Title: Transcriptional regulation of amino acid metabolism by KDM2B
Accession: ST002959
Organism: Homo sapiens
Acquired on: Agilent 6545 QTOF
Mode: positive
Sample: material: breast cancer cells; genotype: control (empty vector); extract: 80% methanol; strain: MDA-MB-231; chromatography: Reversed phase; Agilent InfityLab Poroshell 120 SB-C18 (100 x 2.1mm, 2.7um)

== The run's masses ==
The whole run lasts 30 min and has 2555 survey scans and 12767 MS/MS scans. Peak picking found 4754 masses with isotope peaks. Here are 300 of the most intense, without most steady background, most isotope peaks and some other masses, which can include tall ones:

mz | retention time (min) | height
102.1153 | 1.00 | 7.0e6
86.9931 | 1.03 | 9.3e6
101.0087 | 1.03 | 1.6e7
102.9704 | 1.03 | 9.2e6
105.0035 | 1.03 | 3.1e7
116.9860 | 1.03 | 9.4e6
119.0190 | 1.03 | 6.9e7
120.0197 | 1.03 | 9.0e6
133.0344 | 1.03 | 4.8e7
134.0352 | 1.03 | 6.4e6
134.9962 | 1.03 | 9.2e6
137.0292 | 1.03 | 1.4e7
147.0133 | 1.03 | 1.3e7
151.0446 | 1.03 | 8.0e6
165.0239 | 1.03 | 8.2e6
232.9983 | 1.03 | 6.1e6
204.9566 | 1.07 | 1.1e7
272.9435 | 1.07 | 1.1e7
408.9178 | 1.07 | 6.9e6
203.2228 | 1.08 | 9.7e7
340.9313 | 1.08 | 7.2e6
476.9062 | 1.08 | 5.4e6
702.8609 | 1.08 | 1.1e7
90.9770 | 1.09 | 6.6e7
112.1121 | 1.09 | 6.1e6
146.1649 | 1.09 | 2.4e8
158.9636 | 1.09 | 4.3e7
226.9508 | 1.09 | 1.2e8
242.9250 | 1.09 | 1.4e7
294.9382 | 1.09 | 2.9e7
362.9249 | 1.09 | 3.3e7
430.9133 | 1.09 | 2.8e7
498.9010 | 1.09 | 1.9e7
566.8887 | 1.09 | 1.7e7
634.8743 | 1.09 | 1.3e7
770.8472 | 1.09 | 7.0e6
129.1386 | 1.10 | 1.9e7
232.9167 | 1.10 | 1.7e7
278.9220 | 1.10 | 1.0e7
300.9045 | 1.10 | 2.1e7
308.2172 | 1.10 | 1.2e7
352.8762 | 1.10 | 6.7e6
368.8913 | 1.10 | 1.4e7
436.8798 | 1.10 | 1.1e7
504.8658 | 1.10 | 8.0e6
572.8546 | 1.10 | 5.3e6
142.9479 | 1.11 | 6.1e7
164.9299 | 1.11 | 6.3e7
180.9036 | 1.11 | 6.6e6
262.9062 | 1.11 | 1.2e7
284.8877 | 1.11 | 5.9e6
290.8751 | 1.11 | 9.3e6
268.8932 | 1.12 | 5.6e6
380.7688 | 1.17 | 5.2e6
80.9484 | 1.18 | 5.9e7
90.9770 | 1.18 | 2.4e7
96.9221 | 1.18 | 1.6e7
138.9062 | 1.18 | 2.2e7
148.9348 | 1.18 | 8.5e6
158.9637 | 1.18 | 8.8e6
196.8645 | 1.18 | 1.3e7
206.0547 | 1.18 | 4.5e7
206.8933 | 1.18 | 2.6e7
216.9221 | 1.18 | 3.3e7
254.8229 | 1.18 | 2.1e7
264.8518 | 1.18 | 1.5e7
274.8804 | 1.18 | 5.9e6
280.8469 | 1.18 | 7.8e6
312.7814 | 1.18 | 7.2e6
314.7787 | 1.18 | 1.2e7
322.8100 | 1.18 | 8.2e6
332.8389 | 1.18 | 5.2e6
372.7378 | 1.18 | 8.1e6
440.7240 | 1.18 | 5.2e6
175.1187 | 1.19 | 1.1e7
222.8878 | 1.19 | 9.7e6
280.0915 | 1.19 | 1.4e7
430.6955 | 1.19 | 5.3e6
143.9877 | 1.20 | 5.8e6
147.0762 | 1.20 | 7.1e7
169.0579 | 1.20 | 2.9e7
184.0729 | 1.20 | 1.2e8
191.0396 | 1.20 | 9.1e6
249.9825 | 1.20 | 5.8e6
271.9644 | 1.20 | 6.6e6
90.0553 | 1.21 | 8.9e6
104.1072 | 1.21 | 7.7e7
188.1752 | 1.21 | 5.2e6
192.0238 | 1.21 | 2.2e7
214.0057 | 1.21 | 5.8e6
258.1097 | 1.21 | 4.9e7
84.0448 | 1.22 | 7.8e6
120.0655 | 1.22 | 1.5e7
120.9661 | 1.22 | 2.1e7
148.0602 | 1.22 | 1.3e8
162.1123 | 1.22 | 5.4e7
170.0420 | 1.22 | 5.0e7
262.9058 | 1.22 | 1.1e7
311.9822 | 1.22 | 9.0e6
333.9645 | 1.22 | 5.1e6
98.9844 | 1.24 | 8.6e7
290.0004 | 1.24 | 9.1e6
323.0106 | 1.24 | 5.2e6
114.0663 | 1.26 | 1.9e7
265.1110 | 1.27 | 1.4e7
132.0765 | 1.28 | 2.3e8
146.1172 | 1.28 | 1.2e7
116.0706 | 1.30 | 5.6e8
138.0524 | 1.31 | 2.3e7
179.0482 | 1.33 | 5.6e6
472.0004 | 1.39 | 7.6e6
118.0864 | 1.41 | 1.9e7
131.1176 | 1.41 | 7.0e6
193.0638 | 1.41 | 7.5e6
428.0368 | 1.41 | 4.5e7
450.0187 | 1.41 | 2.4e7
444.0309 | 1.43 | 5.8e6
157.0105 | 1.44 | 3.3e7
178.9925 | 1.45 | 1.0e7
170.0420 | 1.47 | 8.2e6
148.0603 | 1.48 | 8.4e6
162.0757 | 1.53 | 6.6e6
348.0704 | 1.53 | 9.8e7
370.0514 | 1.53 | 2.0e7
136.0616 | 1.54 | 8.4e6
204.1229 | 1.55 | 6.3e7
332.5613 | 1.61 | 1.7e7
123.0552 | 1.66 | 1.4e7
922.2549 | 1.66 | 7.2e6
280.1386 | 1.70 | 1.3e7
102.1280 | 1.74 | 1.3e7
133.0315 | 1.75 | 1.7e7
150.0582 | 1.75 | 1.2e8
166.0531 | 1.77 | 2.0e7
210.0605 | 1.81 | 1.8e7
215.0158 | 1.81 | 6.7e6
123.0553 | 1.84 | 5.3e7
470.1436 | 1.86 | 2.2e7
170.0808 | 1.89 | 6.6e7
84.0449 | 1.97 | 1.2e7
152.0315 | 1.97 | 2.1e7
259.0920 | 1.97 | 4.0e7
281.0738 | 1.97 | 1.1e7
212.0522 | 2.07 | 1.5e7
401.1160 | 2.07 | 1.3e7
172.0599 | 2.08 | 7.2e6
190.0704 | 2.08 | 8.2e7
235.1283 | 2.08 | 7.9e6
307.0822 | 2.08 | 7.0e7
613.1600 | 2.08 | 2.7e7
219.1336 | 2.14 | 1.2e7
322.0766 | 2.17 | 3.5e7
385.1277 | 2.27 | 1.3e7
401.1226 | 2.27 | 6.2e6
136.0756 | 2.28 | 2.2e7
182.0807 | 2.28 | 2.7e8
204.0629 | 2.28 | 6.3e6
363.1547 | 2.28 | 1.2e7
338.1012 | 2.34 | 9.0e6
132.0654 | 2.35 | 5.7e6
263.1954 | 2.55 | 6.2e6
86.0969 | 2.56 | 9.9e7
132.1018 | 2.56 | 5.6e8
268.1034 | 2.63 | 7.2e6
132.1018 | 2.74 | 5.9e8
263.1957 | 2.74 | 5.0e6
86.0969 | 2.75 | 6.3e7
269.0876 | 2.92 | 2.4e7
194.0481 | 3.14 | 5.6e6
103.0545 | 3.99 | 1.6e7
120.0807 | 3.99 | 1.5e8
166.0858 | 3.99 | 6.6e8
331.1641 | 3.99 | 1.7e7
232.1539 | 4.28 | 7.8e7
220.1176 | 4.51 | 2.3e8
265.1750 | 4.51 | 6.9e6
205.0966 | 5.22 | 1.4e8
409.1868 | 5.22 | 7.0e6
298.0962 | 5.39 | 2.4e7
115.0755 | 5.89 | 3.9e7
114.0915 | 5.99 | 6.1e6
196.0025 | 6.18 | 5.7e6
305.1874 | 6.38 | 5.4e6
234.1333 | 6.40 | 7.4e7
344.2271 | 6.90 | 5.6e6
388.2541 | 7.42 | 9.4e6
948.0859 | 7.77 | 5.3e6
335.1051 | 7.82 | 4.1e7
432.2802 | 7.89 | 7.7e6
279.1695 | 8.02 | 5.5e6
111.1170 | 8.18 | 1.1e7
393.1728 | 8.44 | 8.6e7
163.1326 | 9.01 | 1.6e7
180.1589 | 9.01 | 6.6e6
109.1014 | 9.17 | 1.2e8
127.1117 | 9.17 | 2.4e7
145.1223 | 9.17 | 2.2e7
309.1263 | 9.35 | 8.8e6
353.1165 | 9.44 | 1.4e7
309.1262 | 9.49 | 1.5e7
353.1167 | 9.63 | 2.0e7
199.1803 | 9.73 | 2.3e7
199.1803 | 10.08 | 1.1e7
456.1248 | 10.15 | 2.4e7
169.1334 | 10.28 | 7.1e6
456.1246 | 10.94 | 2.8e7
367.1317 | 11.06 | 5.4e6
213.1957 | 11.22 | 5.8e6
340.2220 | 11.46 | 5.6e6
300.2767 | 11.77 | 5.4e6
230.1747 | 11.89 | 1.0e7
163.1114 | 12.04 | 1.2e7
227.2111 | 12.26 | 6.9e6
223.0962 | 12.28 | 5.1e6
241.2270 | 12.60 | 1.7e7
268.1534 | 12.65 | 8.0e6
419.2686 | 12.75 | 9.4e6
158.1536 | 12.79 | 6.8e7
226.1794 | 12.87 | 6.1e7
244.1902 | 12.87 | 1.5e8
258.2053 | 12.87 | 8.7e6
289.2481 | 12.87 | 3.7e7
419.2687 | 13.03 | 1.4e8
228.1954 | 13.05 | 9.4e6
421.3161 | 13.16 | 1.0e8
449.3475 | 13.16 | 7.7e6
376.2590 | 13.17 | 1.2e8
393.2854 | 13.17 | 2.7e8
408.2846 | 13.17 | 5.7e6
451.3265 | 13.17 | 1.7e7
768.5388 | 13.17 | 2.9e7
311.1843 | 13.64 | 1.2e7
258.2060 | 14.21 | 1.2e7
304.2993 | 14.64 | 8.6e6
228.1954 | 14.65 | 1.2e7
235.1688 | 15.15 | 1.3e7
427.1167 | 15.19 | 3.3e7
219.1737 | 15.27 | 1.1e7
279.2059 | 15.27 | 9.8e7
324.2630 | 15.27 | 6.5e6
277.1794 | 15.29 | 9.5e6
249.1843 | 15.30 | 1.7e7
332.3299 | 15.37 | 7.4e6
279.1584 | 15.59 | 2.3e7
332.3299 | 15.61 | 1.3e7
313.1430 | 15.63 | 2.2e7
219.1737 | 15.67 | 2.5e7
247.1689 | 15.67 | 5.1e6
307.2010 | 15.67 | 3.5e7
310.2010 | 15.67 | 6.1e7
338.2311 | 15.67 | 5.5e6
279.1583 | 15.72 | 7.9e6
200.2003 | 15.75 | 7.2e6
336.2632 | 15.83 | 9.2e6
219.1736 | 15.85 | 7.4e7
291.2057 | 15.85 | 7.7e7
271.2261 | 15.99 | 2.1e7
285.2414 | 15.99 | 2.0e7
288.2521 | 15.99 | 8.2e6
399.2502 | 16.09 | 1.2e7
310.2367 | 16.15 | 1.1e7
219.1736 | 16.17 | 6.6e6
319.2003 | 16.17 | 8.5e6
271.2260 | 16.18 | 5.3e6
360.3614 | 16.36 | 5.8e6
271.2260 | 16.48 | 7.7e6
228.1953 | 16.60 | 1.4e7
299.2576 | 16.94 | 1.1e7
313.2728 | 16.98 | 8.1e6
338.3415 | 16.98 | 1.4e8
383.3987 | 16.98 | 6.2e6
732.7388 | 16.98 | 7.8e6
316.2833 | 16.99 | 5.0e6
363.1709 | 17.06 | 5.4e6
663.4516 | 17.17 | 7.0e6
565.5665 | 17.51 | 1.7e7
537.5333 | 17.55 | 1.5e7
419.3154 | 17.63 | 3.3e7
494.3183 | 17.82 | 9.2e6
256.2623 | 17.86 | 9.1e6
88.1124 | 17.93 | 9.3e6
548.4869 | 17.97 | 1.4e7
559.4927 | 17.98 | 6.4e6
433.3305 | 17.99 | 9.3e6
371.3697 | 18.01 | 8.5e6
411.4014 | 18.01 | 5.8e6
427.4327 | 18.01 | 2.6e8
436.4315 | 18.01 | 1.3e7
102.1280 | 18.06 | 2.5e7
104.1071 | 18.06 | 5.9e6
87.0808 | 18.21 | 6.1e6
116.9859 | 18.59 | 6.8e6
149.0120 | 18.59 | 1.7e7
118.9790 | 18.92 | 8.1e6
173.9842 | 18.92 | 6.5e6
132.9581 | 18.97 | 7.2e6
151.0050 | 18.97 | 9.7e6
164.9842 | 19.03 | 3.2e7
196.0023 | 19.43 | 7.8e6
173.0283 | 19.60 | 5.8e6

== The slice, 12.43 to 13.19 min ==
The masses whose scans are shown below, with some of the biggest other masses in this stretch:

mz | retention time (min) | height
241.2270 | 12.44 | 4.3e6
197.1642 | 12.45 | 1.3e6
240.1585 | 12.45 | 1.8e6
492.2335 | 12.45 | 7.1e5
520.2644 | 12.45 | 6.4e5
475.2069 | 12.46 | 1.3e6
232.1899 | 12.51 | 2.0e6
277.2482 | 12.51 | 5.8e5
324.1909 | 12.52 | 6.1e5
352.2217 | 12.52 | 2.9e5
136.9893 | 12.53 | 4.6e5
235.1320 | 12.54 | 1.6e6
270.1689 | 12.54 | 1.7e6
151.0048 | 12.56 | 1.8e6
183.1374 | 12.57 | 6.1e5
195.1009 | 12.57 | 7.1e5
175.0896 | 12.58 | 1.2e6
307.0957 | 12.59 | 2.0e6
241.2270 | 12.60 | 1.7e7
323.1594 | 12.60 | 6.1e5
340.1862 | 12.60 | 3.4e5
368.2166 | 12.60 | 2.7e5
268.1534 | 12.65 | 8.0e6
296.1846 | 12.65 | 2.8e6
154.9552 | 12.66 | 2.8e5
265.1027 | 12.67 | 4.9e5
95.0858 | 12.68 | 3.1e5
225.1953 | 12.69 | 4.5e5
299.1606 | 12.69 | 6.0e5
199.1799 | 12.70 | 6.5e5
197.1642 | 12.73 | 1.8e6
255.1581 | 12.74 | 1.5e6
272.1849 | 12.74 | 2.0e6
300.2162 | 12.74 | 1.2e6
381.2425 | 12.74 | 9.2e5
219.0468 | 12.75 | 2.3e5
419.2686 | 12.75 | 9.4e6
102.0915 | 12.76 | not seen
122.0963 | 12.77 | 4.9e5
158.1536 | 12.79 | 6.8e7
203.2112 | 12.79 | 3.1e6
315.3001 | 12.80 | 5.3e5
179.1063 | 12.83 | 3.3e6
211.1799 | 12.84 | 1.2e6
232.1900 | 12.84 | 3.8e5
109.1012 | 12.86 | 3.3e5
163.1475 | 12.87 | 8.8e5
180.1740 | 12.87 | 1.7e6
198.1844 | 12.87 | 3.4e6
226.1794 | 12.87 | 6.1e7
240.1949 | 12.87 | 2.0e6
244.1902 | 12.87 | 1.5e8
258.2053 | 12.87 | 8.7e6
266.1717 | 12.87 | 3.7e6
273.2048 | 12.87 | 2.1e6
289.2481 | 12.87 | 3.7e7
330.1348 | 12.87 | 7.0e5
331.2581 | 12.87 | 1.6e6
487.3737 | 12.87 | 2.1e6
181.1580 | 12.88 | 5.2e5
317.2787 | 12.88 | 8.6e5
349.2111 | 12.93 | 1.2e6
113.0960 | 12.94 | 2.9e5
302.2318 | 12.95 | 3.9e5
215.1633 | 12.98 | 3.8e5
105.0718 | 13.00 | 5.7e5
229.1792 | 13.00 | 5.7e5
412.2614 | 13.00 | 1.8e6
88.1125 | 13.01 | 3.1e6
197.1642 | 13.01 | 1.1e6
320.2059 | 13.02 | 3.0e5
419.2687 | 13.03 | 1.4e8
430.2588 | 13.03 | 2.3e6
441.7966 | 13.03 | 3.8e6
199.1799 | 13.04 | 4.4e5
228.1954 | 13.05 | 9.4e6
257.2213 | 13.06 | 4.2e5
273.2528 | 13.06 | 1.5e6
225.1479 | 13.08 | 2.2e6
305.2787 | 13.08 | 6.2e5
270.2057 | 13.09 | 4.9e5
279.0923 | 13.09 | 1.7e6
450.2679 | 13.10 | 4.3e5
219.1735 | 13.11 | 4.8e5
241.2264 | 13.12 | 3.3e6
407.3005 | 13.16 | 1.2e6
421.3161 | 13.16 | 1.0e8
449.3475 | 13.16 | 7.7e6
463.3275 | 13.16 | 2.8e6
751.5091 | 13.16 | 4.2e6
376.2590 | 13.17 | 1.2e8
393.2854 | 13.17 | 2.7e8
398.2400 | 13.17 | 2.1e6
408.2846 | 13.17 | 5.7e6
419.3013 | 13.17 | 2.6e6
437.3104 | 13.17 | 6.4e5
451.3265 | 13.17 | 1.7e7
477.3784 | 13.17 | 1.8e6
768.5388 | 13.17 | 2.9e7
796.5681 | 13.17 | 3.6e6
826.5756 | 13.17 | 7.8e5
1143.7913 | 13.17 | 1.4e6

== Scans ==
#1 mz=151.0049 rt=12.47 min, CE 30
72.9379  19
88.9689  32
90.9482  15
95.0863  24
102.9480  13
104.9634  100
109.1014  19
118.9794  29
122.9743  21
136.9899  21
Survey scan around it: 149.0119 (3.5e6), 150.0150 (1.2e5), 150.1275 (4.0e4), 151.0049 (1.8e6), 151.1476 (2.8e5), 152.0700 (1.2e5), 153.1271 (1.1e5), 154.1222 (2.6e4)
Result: Likely inorganic or metal-containing ion.

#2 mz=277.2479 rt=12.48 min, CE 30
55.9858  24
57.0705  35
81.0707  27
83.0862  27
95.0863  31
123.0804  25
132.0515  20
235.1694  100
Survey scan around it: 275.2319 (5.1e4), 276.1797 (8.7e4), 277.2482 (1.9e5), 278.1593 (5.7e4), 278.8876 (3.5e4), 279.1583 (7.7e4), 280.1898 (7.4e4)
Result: Ion formula probably C14H33N2O3+. This ion alone may not settle the call.
Assigned peaks: 57.0705 C4H9+; 81.0707 C6H9+; 83.0862 C6H11+; 95.0863 C7H11+; 123.0804 C8H11O+

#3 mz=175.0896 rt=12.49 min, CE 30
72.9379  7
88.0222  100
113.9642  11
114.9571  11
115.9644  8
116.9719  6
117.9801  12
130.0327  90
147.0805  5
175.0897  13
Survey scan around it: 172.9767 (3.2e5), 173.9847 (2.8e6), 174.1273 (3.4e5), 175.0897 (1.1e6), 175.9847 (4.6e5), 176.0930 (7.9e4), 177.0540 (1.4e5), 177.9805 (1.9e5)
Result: Ion C7H15N2OS+, likely [M+H]+ of C7H14N2OS; structure open.
Assigned peaks: 88.0222 C3H6NS+ loss of C4H9NO; 130.0327 C5H8NOS+ loss of C2H7N; 175.0897 C7H15N2OS+ (precursor)
Ranked candidates for C7H14N2OS [M+H]+: 36% N,N-dimethylmorpholine-4-carbothioamide, CN(C)C(=S)N1CCOCC1; 64% something else

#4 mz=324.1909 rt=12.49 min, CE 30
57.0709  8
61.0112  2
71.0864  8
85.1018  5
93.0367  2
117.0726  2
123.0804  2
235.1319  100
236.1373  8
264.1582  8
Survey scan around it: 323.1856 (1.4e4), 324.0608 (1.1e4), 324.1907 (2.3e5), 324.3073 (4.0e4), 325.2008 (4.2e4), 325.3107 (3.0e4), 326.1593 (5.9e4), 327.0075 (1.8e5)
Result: Formula candidates: C16H26N3O4+ 0.22. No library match.

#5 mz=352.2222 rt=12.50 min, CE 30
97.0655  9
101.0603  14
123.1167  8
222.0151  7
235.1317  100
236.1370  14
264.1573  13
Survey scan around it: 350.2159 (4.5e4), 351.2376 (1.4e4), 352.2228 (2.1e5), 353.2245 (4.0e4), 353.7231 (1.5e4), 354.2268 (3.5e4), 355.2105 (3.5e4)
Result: Formula candidates: C18H30N3O4+ 0.52. The first would be C18H29N3O4 as [M+H]+. If C18H30N3O4+: assigned ions: 123.1167 C9H15+, 101.0603 C5H9O2+, 97.0655 C6H9O+. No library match.

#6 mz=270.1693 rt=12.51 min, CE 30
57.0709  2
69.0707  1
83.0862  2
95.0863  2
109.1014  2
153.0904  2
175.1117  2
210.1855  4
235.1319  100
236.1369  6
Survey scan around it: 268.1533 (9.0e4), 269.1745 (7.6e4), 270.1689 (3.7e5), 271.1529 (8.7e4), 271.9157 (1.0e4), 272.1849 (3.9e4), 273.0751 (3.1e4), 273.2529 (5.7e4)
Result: Ion C14H24NO4+, likely [M+NH4]+ of C14H20O4; structure open.

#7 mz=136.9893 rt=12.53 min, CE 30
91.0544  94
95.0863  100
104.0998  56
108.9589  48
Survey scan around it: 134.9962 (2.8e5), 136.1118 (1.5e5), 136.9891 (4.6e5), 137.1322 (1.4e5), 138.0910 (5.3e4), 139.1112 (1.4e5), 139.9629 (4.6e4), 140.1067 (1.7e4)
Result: Likely iron adduct ion: FeC2H9O3+. This scan alone may not settle the call.

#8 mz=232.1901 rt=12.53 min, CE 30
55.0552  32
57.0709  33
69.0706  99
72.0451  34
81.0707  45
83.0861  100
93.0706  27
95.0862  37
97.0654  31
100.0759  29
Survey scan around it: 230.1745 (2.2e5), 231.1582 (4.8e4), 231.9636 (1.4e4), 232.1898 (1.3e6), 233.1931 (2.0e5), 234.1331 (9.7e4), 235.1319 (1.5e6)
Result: The ion is C12H26NO3+.
Assigned peaks: 55.0552 C4H7+ loss of C8H19NO3; 57.0709 C4H9+ loss of C8H17NO3; 69.0706 C5H9+ loss of C7H17NO3; 72.0451 C3H6NO+ loss of C9H20O2; 81.0707 C6H9+; 83.0861 C6H11+ loss of C6H15NO3; 93.0706 C7H9+; 95.0862 C7H11+; 97.0654 C6H9O+; 100.0759 C5H10NO+ loss of C7H16O2

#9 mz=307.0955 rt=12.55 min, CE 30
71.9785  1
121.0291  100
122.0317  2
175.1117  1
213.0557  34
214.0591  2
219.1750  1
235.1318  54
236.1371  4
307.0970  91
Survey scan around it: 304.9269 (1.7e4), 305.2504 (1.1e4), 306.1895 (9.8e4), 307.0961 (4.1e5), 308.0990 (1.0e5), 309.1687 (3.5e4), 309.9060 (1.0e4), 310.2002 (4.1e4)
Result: Ion C19H15O4+, likely [M+H]+ of C19H14O4; structure open. Likely class: Benzene and substituted derivatives.
Assigned peaks: 121.0291 C7H5O2+ loss of C12H10O2; 213.0557 C13H9O3+ loss of C6H6O; 307.0970 C19H15O4+ (precursor)
Ranked candidates for C19H14O4 [M+H]+: 11% O=C(c1ccc(O)cc1)c1ccc(O)cc1-c1ccc(O)cc1; 4% [4-(4-hydroxyphenoxy)phenyl]-(4-hydroxyphenyl)methanone, O=C(c1ccc(O)cc1)c1ccc(Oc2ccc(O)cc2)cc1; 3% O=C(c1ccc(O)cc1)c1ccc(O)c(-c2ccc(O)cc2)c1; 82% something else

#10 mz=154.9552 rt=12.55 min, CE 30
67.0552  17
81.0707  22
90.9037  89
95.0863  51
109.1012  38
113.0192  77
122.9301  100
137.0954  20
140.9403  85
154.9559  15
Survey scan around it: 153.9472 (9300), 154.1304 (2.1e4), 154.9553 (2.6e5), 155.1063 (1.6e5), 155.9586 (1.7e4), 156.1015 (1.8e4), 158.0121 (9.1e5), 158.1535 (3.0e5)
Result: Losses from the precursor: CH4O to 122.9301. Formula: undetermined. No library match.

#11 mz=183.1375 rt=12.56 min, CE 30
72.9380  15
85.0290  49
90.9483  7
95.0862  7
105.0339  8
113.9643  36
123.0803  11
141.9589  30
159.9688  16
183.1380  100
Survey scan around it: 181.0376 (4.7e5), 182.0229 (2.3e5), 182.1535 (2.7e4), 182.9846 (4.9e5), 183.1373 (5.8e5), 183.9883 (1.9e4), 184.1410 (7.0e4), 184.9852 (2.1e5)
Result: Ion C11H19O2+, likely [M+H]+ of C11H18O2; structure open.

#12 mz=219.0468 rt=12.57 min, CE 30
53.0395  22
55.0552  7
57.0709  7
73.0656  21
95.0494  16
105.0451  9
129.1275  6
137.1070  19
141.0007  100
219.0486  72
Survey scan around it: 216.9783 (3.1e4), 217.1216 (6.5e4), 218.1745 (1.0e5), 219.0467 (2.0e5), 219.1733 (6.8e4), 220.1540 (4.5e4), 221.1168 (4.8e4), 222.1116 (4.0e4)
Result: Likely Diphenylsulfone, O=S(=O)(c1ccccc1)c1ccccc1 (C12H10O2S, [M+H]+). Likely class: Benzene and substituted derivatives.
Assigned peaks: 53.0395 C4H5+ loss of C8H6O2S; 55.0552 C4H7+ loss of C8H4O2S; 95.0494 C6H7O+ loss of C6H4OS; 141.0007 C6H5O2S+ from *S(=O)(=O)c1ccccc1; 219.0486 C12H11O2S+ (precursor)
Ranked candidates for C12H10O2S [M+H]+: 90% Diphenylsulfone, O=S(=O)(c1ccccc1)c1ccccc1; 10% something else

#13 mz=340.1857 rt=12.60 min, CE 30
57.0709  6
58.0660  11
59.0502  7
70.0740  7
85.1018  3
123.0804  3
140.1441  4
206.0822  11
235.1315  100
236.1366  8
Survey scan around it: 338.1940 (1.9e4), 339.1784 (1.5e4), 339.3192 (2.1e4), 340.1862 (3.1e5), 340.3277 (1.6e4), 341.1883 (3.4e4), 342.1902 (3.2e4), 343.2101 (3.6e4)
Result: Ion formula probably C16H26N3O5+. The call may need more than this one scan.
Assigned peaks: 57.0709 C4H9+; 58.0660 C3H8N+; 59.0502 C3H7O+; 206.0822 C11H12NO3+ loss of C5H14N2O2; 235.1315 C12H17N3O2+•

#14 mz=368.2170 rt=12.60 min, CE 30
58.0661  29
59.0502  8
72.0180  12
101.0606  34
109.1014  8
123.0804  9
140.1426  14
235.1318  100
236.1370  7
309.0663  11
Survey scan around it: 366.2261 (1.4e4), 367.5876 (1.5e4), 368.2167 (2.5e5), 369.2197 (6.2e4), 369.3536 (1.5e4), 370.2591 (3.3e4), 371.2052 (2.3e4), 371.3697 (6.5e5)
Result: Ion formula probably C18H30N3O5+. This scan alone may not settle the call.
Assigned peaks: 58.0661 C3H8N+; 59.0502 C3H7O+; 101.0606 C5H9O2+; 109.1014 C8H13+; 123.0804 C8H11O+; 235.1318 C12H17N3O2+•

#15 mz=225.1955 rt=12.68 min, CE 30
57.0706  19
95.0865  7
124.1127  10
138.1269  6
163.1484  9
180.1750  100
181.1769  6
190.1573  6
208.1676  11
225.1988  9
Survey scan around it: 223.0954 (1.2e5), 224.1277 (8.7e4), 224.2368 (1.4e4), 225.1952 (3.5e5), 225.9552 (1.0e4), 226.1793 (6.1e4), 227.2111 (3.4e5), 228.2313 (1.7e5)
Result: Ion C13H25N2O+, likely [M+H]+ of C13H24N2O; structure open.
Assigned peaks: 57.0706 C4H9+ loss of C9H16N2O; 95.0865 C7H11+ loss of C6H14N2O; 124.1127 C8H14N+ loss of C5H11NO; 163.1484 C12H19+ loss of CH6N2O; 180.1750 C12H22N+ loss of CH3NO; 225.1988 C13H25N2O+ (precursor)

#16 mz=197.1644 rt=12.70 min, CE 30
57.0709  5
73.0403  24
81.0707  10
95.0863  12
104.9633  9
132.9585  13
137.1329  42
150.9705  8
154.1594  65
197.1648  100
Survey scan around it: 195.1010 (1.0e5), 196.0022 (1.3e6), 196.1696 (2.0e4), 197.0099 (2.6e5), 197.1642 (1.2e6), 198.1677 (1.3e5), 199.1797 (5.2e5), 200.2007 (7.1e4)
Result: Ion C11H21N2O+, likely [M+H]+ of C11H20N2O; structure open.
Assigned peaks: 57.0709 C4H9+ loss of C7H12N2O; 73.0403 C2H5N2O+ loss of C9H16; 81.0707 C6H9+ loss of C5H12N2O; 95.0863 C7H11+ loss of C4H10N2O; 137.1329 C10H17+ loss of CH4N2O; 154.1594 C10H20N+ loss of HNCO; 197.1648 C11H21N2O+ (precursor)

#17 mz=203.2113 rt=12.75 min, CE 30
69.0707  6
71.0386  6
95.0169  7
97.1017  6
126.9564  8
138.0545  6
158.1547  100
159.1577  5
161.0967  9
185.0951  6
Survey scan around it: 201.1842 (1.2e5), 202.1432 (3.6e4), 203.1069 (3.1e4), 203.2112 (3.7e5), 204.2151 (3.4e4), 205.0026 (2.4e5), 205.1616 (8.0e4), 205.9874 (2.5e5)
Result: The ion is C11H27N2O+.
Assigned peaks: 69.0707 C5H9+; 97.1017 C7H13+; 158.1547 C9H20NO+ loss of C2H7N

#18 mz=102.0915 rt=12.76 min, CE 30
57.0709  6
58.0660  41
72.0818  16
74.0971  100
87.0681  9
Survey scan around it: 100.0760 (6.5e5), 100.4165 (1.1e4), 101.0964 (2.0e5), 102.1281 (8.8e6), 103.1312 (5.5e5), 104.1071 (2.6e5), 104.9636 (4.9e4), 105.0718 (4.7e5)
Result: The ion is C5H12NO+.
Assigned peaks: 57.0709 C4H9+ loss of CH3NO; 58.0660 C3H8N+ loss of C2H4O; 72.0818 C4H10N+ loss of CH2O; 74.0971 C4H12N+ loss of CO

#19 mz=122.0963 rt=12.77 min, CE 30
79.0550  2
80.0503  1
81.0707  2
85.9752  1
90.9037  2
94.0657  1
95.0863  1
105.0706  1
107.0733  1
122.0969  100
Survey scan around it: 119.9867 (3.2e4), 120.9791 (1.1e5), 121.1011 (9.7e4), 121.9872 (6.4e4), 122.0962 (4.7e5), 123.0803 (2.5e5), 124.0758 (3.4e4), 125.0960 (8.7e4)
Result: The ion is C8H12N+.
Assigned peaks: 79.0550 C6H7+ loss of C2H5N; 80.0503 C5H6N+ loss of C3H6; 81.0707 C6H9+ loss of C2H3N; 94.0657 C6H8N+ loss of C2H4; 95.0863 C7H11+ loss of HCN; 105.0706 C8H9+ loss of NH3; 107.0733 C7H9N+•; 122.0969 C8H12N+ (precursor)

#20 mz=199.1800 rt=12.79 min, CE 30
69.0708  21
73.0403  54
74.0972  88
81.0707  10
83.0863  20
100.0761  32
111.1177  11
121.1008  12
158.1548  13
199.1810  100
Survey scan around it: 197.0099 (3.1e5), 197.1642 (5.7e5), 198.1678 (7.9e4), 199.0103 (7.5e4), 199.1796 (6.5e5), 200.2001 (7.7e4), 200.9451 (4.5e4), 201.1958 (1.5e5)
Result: Ion C11H23N2O+, likely [M+H]+ of C11H22N2O; structure open.
Assigned peaks: 69.0708 C5H9+ loss of C6H14N2O; 73.0403 C2H5N2O+ loss of C9H18; 74.0972 C4H12N+ loss of C7H11NO; 81.0707 C6H9+ loss of C5H14N2O; 83.0863 C6H11+ loss of C5H12N2O; 100.0761 C5H10NO+ loss of C6H13N; 111.1177 C8H15+ loss of C3H8N2O; 121.1008 C9H13+; 158.1548 C9H20NO+ loss of C2H3N; 199.1810 C11H23N2O+ (precursor)
Ranked candidates for C11H22N2O [M+H]+: 10% 3-cyclohexyl-1,1-diethylurea, CCN(CC)C(=O)NC1CCCCC1; 90% something else

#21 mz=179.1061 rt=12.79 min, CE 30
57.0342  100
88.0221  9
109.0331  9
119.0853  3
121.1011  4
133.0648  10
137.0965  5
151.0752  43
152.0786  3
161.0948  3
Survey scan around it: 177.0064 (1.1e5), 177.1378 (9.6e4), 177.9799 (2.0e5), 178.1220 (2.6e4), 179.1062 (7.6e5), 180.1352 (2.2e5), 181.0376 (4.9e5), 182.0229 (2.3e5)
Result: Ion C11H15O2+, likely [M+H]+ of C11H14O2; structure open.
Assigned peaks: 57.0342 C3H5O+ loss of C8H10O; 133.0648 C9H9O+ loss of C2H6O; 137.0965 C9H13O+ loss of C2H2O; 151.0752 C9H11O2+ loss of C2H4
Ranked candidates for C11H14O2 [M+H]+: 19% 1-(4-ethoxyphenyl)propan-1-one, CCOc1ccc(C(=O)CC)cc1; 5% 5-phenylvaleric acid, O=C(O)CCCCc1ccccc1; 76% something else

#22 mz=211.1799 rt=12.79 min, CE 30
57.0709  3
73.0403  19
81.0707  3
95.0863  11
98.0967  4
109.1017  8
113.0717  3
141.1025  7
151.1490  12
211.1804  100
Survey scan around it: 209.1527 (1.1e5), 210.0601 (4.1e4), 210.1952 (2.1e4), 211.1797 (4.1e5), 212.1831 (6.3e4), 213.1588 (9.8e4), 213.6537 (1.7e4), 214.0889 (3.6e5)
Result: Ion C12H23N2O+, likely [M+H]+ of C12H22N2O; structure open.
Assigned peaks: 57.0709 C4H9+ loss of C8H14N2O; 73.0403 C2H5N2O+ loss of C10H18; 81.0707 C6H9+ loss of C6H14N2O; 95.0863 C7H11+ loss of C5H12N2O; 98.0967 C6H12N+ loss of C6H11NO; 109.1017 C8H13+ loss of C4H10N2O; 113.0717 C5H9N2O+ loss of C7H14; 141.1025 C7H13N2O+ loss of C5H10; 151.1490 C11H19+ loss of CH4N2O; 211.1804 C12H23N2O+ (precursor)

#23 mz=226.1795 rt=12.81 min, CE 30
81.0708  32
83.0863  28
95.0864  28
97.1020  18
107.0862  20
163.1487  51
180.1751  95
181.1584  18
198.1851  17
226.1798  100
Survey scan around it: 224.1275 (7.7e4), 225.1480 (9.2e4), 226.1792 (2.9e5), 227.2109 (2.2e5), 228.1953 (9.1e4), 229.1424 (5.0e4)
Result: The ion is C13H24NO2+.
Assigned peaks: 81.0708 C6H9+ loss of C7H15NO2; 83.0863 C6H11+ loss of C7H13NO2; 95.0864 C7H11+ loss of C6H13NO2; 97.1020 C7H13+ loss of C6H11NO2; 107.0862 C8H11+ loss of C5H13NO2; 163.1487 C12H19+ loss of CH5NO2; 180.1751 C12H22N+ loss of CH2O2; 181.1584 C12H21O+ loss of CH3NO; 198.1851 C12H24NO+ loss of CO; 226.1798 C13H24NO2+ (precursor)
Ranked candidates: 9% 13-amino-13-oxotridecanoic acid, NC(=O)CCCCCCCCCCCC(=O)O as [M+H-H2O]+ (in silico); 3% azacyclotetradecane-2,14-dione, O=C1CCCCCCCCCCCC(=O)N1 as [M+H]+; 3% 12-(methylamino)-12-oxododecanoic acid, CNC(=O)CCCCCCCCCCC(=O)O as [M+H-H2O]+; 85% something else

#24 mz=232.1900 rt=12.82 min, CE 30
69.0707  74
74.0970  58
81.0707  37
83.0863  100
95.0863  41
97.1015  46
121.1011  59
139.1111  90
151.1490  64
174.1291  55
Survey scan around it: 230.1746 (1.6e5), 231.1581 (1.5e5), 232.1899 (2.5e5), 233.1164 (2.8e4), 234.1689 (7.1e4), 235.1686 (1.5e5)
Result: The ion is C12H26NO3+.
Assigned peaks: 69.0707 C5H9+ loss of C7H17NO3; 81.0707 C6H9+; 83.0863 C6H11+ loss of C6H15NO3; 95.0863 C7H11+; 97.1015 C7H13+ loss of C5H13NO3; 121.1011 C9H13+; 151.1490 C11H19+

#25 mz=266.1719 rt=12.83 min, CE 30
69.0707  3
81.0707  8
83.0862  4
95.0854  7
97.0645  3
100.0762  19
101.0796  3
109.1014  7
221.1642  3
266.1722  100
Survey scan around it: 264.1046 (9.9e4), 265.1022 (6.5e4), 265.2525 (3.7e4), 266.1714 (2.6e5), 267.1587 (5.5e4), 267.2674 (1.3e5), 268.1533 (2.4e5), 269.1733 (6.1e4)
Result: The ion is C13H25NNaO3+. This ion alone may not settle the call.
Assigned peaks: 69.0707 C5H9+ loss of C8H16NNaO3; 81.0707 C6H9+ loss of C7H16NNaO3; 83.0862 C6H11+ loss of C7H14NNaO3; 95.0854 C7H11+ loss of C6H14NNaO3; 97.0645 C6H9O+ loss of C7H16NNaO2; 100.0762 C5H10NO+ loss of C8H15NaO2; 109.1014 C8H13+ loss of C5H12NNaO3; 266.1722 C13H25NNaO3+ (precursor)

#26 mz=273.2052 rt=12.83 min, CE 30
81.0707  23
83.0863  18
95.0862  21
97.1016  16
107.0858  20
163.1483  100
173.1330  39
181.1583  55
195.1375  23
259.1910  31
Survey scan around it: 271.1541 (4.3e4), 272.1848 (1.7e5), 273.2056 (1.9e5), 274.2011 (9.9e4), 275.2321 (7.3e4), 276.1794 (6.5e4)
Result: Ion C15H29O4+, likely [M+H]+ of C15H28O4; structure open. Likely class: Fatty Acyls.
Assigned peaks: 81.0707 C6H9+ loss of C9H20O4; 83.0863 C6H11+ loss of C9H18O4; 95.0862 C7H11+ loss of C8H18O4; 97.1016 C7H13+ loss of C8H16O4; 107.0858 C8H11+; 163.1483 C12H19+; 173.1330 C13H17+; 259.1910 C14H27O4+ loss of CH2
Ranked candidates for C15H28O4 [M+H]+: 15% Dimethyl brassylate, COC(=O)CCCCCCCCCCCC(=O)OC; 85% something else

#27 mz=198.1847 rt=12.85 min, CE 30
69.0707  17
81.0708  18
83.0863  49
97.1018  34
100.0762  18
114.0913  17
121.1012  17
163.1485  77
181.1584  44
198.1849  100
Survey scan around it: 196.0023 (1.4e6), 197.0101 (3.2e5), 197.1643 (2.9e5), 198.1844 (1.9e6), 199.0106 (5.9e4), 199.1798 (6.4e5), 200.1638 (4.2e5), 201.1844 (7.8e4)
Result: Appears at about the same time as scan 23, which has this ion among its fragments, so it may be a piece broken off in the ion source. Without that clue: The ion is C12H24NO+.
Assigned peaks: 69.0707 C5H9+ loss of C7H15NO; 81.0708 C6H9+ loss of C6H15NO; 83.0863 C6H11+ loss of C6H13NO; 97.1018 C7H13+ loss of C5H11NO; 100.0762 C5H10NO+ loss of C7H14; 114.0913 C6H12NO+ loss of C6H12; 121.1012 C9H13+; 163.1485 C12H19+ loss of H2O + NH3; 181.1584 C12H21O+ loss of NH3; 198.1849 C12H24NO+ (precursor)

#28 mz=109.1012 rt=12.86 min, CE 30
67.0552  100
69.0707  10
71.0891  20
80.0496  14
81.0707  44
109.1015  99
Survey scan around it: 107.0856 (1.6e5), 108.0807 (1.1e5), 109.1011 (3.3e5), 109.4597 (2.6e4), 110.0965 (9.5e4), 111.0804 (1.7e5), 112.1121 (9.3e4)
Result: The ion is C8H13+.
Assigned peaks: 67.0552 C5H7+ loss of C3H6; 69.0707 C5H9+ loss of C3H4; 81.0707 C6H9+ loss of C2H4; 109.1015 C8H13+ (precursor)

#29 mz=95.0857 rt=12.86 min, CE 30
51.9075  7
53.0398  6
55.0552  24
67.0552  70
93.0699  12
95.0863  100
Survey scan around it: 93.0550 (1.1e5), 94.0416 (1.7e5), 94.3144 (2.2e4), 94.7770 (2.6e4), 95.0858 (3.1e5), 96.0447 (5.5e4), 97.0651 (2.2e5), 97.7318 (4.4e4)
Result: The ion is C7H11+.
Assigned peaks: 55.0552 C4H7+ loss of C3H4; 67.0552 C5H7+ loss of C2H4; 95.0863 C7H11+ (precursor)

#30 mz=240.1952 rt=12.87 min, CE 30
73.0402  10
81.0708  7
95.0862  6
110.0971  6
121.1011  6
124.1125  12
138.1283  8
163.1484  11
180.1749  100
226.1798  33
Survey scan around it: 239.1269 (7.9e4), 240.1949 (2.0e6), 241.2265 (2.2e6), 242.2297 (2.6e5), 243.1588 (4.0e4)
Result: The ion is C14H26NO2+.
Assigned peaks: 81.0708 C6H9+ loss of C8H17NO2; 95.0862 C7H11+ loss of C7H15NO2; 110.0971 C7H12N+ loss of C7H14O2; 121.1011 C9H13+ loss of C5H13NO2; 124.1125 C8H14N+ loss of C6H12O2; 138.1283 C9H16N+ loss of C5H10O2; 163.1484 C12H19+ loss of C2H7NO2; 180.1749 C12H22N+ loss of C2H4O2

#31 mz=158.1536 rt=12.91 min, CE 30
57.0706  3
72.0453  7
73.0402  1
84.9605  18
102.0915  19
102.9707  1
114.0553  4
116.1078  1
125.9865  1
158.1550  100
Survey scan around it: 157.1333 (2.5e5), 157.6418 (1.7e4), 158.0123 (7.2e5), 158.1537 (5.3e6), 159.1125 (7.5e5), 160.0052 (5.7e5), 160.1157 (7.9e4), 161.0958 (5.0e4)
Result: Ion C9H20NO+, likely [M+H]+ of C9H19NO; structure open.
Assigned peaks: 57.0706 C4H9+ loss of C5H11NO; 72.0453 C3H6NO+ loss of C6H14; 102.0915 C5H12NO+ loss of C4H8; 116.1078 C6H14NO+ loss of C3H6; 158.1550 C9H20NO+ (precursor)
Ranked candidates for C9H19NO [M+H]+: 6% N,N-dimethylheptanamide, CCCCCCC(=O)N(C)C; 5% N,N-dibutylformamide, CCCCN(C=O)CCCC; 89% something else

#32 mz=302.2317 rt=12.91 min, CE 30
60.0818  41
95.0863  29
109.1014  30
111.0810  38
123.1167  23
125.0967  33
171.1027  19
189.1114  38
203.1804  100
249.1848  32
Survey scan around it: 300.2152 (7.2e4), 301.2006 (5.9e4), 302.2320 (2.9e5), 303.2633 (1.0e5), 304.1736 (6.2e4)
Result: The ion is C16H32NO4+.
Assigned peaks: 95.0863 C7H11+; 109.1014 C8H13+ loss of C8H19NO4; 111.0810 C7H11O+ loss of C9H21NO3; 123.1167 C9H15+ loss of C7H17NO4; 125.0967 C8H13O+ loss of C8H19NO3; 171.1027 C9H15O3+ loss of C7H17NO; 203.1804 C15H23+; 249.1848 C16H25O2+ loss of 2 H2O + NH3

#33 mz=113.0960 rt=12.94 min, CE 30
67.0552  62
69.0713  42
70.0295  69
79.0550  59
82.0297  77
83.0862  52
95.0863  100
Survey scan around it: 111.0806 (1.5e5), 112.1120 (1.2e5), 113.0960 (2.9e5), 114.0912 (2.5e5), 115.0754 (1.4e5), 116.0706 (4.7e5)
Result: Ion C7H13O+, likely [M+H]+ of C7H12O; structure open.
Assigned peaks: 67.0552 C5H7+ loss of C2H6O; 79.0550 C6H7+; 83.0862 C6H11+ loss of CH2O; 95.0863 C7H11+ loss of H2O
Ranked candidates for C7H12O [M+H]+: 36% 2-methylcyclohexanone, CC1CCCCC1=O; 9% Cyclohexanecarboxaldehyde, O=CC1CCCCC1; 55% something else

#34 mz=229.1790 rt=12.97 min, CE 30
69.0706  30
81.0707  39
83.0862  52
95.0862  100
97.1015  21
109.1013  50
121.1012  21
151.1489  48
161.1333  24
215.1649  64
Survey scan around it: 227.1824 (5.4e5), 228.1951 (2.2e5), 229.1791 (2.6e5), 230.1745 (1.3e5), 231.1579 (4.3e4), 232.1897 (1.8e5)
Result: Ion C13H25O3+, likely [M+H]+ of C13H24O3; structure open. Likely class: Fatty Acyls.
Assigned peaks: 69.0706 C5H9+ loss of C8H16O3; 81.0707 C6H9+ loss of C7H16O3; 83.0862 C6H11+ loss of C7H14O3; 95.0862 C7H11+ loss of C6H14O3; 97.1015 C7H13+ loss of C6H12O3; 109.1013 C8H13+ loss of C5H12O3; 121.1012 C9H13+; 151.1489 C11H19+ loss of C2H6O3; 161.1333 C12H17+; 215.1649 C12H23O3+ loss of CH2

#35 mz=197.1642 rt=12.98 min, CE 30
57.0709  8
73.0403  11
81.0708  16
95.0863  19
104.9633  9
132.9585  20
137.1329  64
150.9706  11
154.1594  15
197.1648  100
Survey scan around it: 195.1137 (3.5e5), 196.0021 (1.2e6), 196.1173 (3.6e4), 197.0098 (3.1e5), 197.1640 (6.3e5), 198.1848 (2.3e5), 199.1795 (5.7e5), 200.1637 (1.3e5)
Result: Ion C11H21N2O+, likely [M+H]+ of C11H20N2O; structure open.
Assigned peaks: 57.0709 C4H9+ loss of C7H12N2O; 73.0403 C2H5N2O+ loss of C9H16; 81.0708 C6H9+ loss of C5H12N2O; 95.0863 C7H11+ loss of C4H10N2O; 137.1329 C10H17+ loss of CH4N2O; 154.1594 C10H20N+ loss of HNCO; 197.1648 C11H21N2O+ (precursor)
Ranked candidates for C11H20N2O [M+H]+: 6% CC(C)=CCCC(C)=CCNC(N)=O (in silico); 5% 7,7,9-trimethyl-1-oxa-3-azaspiro[4.5]dec-2-en-2-amine, CC1CC(C)(C)CC2(CN=C(N)O2)C1; 89% something else

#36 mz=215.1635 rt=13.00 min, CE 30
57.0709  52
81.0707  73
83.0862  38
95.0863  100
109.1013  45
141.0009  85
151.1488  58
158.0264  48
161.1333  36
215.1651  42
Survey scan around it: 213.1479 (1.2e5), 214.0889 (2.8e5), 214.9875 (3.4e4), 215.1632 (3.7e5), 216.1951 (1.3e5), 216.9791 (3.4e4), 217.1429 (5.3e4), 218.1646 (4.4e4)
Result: Ion C12H23O3+, likely [M+H]+ of C12H22O3; structure open.
Assigned peaks: 57.0709 C4H9+ loss of C8H14O3; 81.0707 C6H9+ loss of C6H14O3; 83.0862 C6H11+ loss of C6H12O3; 95.0863 C7H11+ loss of C5H12O3; 109.1013 C8H13+ loss of C4H10O3; 151.1488 C11H19+ loss of CH2O2 + H2O; 161.1333 C12H17+ loss of 3 H2O; 215.1651 C12H23O3+ (precursor)

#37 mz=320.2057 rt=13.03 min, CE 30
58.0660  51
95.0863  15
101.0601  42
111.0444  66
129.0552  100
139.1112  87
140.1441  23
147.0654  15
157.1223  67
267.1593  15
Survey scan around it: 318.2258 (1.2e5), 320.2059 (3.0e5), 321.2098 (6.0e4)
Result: The ion is C15H30NO6+.
Assigned peaks: 95.0863 C7H11+; 101.0601 C5H9O2+; 111.0444 C6H7O2+; 129.0552 C6H9O3+ loss of C9H21NO3; 147.0654 C6H11O4+ loss of C9H19NO2; 157.1223 C9H17O2+ loss of C6H13NO4; 267.1593 C15H23O4+ loss of 2 H2O + NH3

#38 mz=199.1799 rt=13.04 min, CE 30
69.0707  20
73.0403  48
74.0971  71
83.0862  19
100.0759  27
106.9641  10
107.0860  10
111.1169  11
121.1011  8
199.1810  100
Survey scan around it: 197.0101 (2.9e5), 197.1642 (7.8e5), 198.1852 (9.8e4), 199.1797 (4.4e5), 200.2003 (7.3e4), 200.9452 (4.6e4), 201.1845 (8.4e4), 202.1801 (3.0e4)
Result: Ion C11H23N2O+, likely [M+H]+ of C11H22N2O; structure open.
Assigned peaks: 69.0707 C5H9+ loss of C6H14N2O; 73.0403 C2H5N2O+ loss of C9H18; 74.0971 C4H12N+ loss of C7H11NO; 83.0862 C6H11+ loss of C5H12N2O; 100.0759 C5H10NO+ loss of C6H13N; 107.0860 C8H11+; 111.1169 C8H15+ loss of C3H8N2O; 121.1011 C9H13+; 199.1810 C11H23N2O+ (precursor)
Ranked candidates for C11H22N2O [M+H]+: 10% 3-cyclohexyl-1,1-diethylurea, CCN(CC)C(=O)NC1CCCCC1; 90% something else

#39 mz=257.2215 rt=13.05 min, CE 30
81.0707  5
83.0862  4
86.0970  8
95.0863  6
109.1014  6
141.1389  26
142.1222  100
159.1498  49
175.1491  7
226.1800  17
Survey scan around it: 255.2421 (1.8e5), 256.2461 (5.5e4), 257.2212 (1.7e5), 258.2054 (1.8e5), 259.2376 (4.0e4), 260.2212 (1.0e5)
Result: Ion C14H29N2O2+, likely [M+H]+ of C14H28N2O2; structure open. Likely class: Fatty Acyls.
Assigned peaks: 81.0707 C6H9+ loss of C8H20N2O2; 83.0862 C6H11+ loss of C8H18N2O2; 86.0970 C5H12N+ loss of C9H17NO2; 95.0863 C7H11+ loss of C7H18N2O2; 109.1014 C8H13+ loss of C6H16N2O2; 141.1389 C8H17N2+ loss of C6H12O2; 142.1222 C8H16NO+ loss of C6H13NO; 159.1498 C8H19N2O+ loss of C6H10O; 175.1491 C13H19+; 226.1800 C13H24NO2+ loss of CH5N
Ranked candidates for C14H28N2O2 [M+H]+: 36% N-[2-(hexanoylamino)ethyl]hexanamide, CCCCCC(=O)NCCNC(=O)CCCCC; 6% 2-ethyl-N-[2-(2-ethylbutanoylamino)ethyl]butanamide, CCC(CC)C(=O)NCCNC(=O)C(CC)CC; 58% something else

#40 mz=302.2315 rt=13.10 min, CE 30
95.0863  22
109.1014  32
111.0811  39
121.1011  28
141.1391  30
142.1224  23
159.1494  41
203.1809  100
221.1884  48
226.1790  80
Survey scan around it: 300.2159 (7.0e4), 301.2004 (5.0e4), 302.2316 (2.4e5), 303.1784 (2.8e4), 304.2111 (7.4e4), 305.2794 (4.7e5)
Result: The ion is C16H32NO4+.
Assigned peaks: 95.0863 C7H11+; 109.1014 C8H13+ loss of C8H19NO4; 111.0811 C7H11O+ loss of C9H21NO3; 121.1011 C9H13+; 203.1809 C15H23+

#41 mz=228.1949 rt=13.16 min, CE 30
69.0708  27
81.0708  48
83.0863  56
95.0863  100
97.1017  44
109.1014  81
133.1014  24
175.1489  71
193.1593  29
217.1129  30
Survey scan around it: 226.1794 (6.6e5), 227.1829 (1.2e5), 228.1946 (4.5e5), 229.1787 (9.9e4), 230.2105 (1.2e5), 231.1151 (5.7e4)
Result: The ion is C13H26NO2+. Likely class: Fatty Acyls.
Assigned peaks: 69.0708 C5H9+ loss of C8H17NO2; 81.0708 C6H9+ loss of C7H17NO2; 83.0863 C6H11+ loss of C7H15NO2; 95.0863 C7H11+ loss of C6H15NO2; 97.1017 C7H13+ loss of C6H13NO2; 109.1014 C8H13+ loss of C5H13NO2; 133.1014 C10H13+; 175.1489 C13H19+ loss of 2 H2O + NH3; 193.1593 C13H21O+ loss of H2O + NH3

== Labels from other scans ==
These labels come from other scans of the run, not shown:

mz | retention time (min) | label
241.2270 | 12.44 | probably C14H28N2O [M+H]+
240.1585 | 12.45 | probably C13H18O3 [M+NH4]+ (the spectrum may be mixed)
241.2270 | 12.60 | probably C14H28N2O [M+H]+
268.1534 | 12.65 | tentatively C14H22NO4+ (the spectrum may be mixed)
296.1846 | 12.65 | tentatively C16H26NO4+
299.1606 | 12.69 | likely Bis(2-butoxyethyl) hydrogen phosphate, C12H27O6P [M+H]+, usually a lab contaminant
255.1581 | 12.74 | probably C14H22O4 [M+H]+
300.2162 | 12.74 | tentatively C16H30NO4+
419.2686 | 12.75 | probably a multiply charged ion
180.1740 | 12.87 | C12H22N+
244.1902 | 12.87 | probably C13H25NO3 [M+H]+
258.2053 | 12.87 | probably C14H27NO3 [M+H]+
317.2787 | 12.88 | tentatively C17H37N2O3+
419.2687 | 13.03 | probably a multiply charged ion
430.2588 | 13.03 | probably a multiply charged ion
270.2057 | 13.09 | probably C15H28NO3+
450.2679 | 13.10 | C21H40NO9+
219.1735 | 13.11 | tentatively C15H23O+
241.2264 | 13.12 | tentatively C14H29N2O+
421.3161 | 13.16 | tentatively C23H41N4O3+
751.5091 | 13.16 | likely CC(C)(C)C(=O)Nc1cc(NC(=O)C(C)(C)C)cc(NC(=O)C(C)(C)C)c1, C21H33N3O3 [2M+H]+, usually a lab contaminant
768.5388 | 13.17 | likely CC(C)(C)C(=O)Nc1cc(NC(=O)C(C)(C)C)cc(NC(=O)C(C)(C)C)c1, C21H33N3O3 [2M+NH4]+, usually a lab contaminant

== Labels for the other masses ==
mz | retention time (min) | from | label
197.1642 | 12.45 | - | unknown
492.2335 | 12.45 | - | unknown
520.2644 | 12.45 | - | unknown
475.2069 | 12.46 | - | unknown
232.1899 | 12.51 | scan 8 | C12H26NO3+
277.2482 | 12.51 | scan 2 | tentatively C14H33N2O3+
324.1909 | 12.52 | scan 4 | unknown
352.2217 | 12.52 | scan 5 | unknown
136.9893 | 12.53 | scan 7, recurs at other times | probably an iron adduct ion (perhaps background, or a peak's tail)
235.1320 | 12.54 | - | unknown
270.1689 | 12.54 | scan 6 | probably C14H20O4 [M+NH4]+
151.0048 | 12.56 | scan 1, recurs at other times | probably an inorganic or metal-containing ion (perhaps background, or a peak's tail)
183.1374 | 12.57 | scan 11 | probably C11H18O2 [M+H]+
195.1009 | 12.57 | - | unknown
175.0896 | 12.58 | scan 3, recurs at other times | probably C7H14N2OS [M+H]+ (perhaps background, or a peak's tail)
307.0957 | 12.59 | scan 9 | probably C19H14O4 [M+H]+
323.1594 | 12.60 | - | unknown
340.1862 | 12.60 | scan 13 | tentatively C16H26N3O5+
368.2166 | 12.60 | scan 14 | tentatively C18H30N3O5+
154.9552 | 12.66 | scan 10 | unknown
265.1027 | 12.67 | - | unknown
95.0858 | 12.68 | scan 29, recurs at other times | C7H11+ (perhaps background, or a peak's tail)
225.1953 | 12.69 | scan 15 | probably C13H24N2O [M+H]+
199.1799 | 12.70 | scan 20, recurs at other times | probably C11H22N2O [M+H]+ (perhaps background, or a peak's tail)
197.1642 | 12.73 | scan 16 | probably C11H20N2O [M+H]+
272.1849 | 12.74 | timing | probably [M+NH4]+ of the molecule that gives 255.1581 (C14H22O4)
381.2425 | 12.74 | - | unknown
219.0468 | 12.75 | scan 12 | likely Diphenylsulfone, C12H10O2S [M+H]+, usually a lab contaminant
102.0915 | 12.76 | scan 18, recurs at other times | C5H12NO+ (not in the survey scan, so doubtful) (perhaps background, or a peak's tail)
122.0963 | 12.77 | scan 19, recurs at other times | C8H12N+ (perhaps background, or a peak's tail)
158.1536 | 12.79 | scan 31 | probably C9H19NO [M+H]+
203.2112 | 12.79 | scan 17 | C11H27N2O+
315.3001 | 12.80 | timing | probably [2M+H]+ of the molecule that gives 158.1536 (C9H19NO)
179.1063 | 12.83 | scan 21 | probably C11H14O2 [M+H]+
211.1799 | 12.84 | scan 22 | probably C12H22N2O [M+H]+
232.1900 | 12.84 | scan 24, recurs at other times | C12H26NO3+ (perhaps background, or a peak's tail)
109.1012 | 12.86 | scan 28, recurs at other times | C8H13+ (perhaps background, or a peak's tail)
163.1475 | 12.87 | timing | probably an in-source fragment of the molecule that gives 273.2048 (C15H28O4)
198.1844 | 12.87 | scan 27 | C12H24NO+
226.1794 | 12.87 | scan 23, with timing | probably [M+H-H2O]+ of the molecule that gives 244.1902 (C13H25NO3)
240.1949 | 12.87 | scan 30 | C14H26NO2+
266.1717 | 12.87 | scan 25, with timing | probably [M+Na]+ of the molecule that gives 244.1902 (C13H25NO3)
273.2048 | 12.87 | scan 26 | probably C15H28O4 [M+H]+
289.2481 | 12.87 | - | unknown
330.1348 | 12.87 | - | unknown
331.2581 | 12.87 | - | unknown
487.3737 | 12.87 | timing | probably [2M+H]+ of the molecule that gives 244.1902 (C13H25NO3)
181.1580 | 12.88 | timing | probably an in-source fragment of the molecule that gives 198.1844 (C12H24NO+)
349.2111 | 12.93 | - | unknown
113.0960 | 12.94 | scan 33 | probably C7H12O [M+H]+
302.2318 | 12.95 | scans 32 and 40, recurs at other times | C16H32NO4+ (perhaps background, or a peak's tail)
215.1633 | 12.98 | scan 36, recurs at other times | probably C12H22O3 [M+H]+ (perhaps background, or a peak's tail)
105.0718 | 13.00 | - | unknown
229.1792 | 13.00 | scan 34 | probably C13H24O3 [M+H]+
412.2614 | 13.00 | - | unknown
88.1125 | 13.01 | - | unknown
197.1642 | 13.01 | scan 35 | probably C11H20N2O [M+H]+
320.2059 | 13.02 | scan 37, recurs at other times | C15H30NO6+ (perhaps background, or a peak's tail)
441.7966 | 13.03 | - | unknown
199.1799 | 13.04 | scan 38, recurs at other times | probably C11H22N2O [M+H]+ (perhaps background, or a peak's tail)
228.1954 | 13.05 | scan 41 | C13H26NO2+
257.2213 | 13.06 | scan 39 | probably C14H28N2O2 [M+H]+
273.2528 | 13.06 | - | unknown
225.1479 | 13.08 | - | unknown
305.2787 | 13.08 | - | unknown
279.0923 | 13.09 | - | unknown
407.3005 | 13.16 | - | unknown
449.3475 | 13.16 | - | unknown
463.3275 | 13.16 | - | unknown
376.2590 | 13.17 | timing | probably [M+H]+ of the molecule that gives 768.5388 (C21H33N3O3), usually a lab contaminant
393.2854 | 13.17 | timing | probably [M+NH4]+ of the molecule that gives 768.5388 (C21H33N3O3), usually a lab contaminant
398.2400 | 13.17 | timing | probably [M+Na]+ of the molecule that gives 751.5091 (C21H33N3O3), usually a lab contaminant
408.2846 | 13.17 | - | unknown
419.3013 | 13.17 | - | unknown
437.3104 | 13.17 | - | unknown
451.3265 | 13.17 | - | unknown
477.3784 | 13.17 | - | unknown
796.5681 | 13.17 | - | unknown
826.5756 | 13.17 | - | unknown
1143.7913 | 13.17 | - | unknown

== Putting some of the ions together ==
- At 12.74 min, 2 masses probably come from one molecule, C14H22O4: 255.1581 [M+H]+ and 272.1849 [M+NH4]+.
- At 12.79 min, 2 masses probably come from one molecule, C9H19NO: 158.1536 [M+H]+ and 315.3001 [2M+H]+.
- At 12.87 min, 2 masses probably come from one molecule, C15H28O4: 273.2048 [M+H]+ and 163.1475 fragment.
- At 12.87 min, 4 masses probably come from one molecule, C13H25NO3: 244.1902 [M+H]+, 266.1717 [M+Na]+, 226.1794 [M+H-H2O]+ and 487.3737 [2M+H]+.
- At 13.16 min, 2 masses probably come from one molecule, likely CC(C)(C)C(=O)Nc1cc(NC(=O)C(C)(C)C)cc(NC(=O)C(C)(C)C)c1 (C21H33N3O3), usually a lab contaminant: 751.5091 [2M+H]+ and 398.2400 [M+Na]+.
- At 13.17 min, 3 masses probably come from one molecule, likely CC(C)(C)C(=O)Nc1cc(NC(=O)C(C)(C)C)cc(NC(=O)C(C)(C)C)c1 (C21H33N3O3), usually a lab contaminant: 768.5388 [2M+NH4]+, 376.2590 [M+H]+ and 393.2854 [M+NH4]+.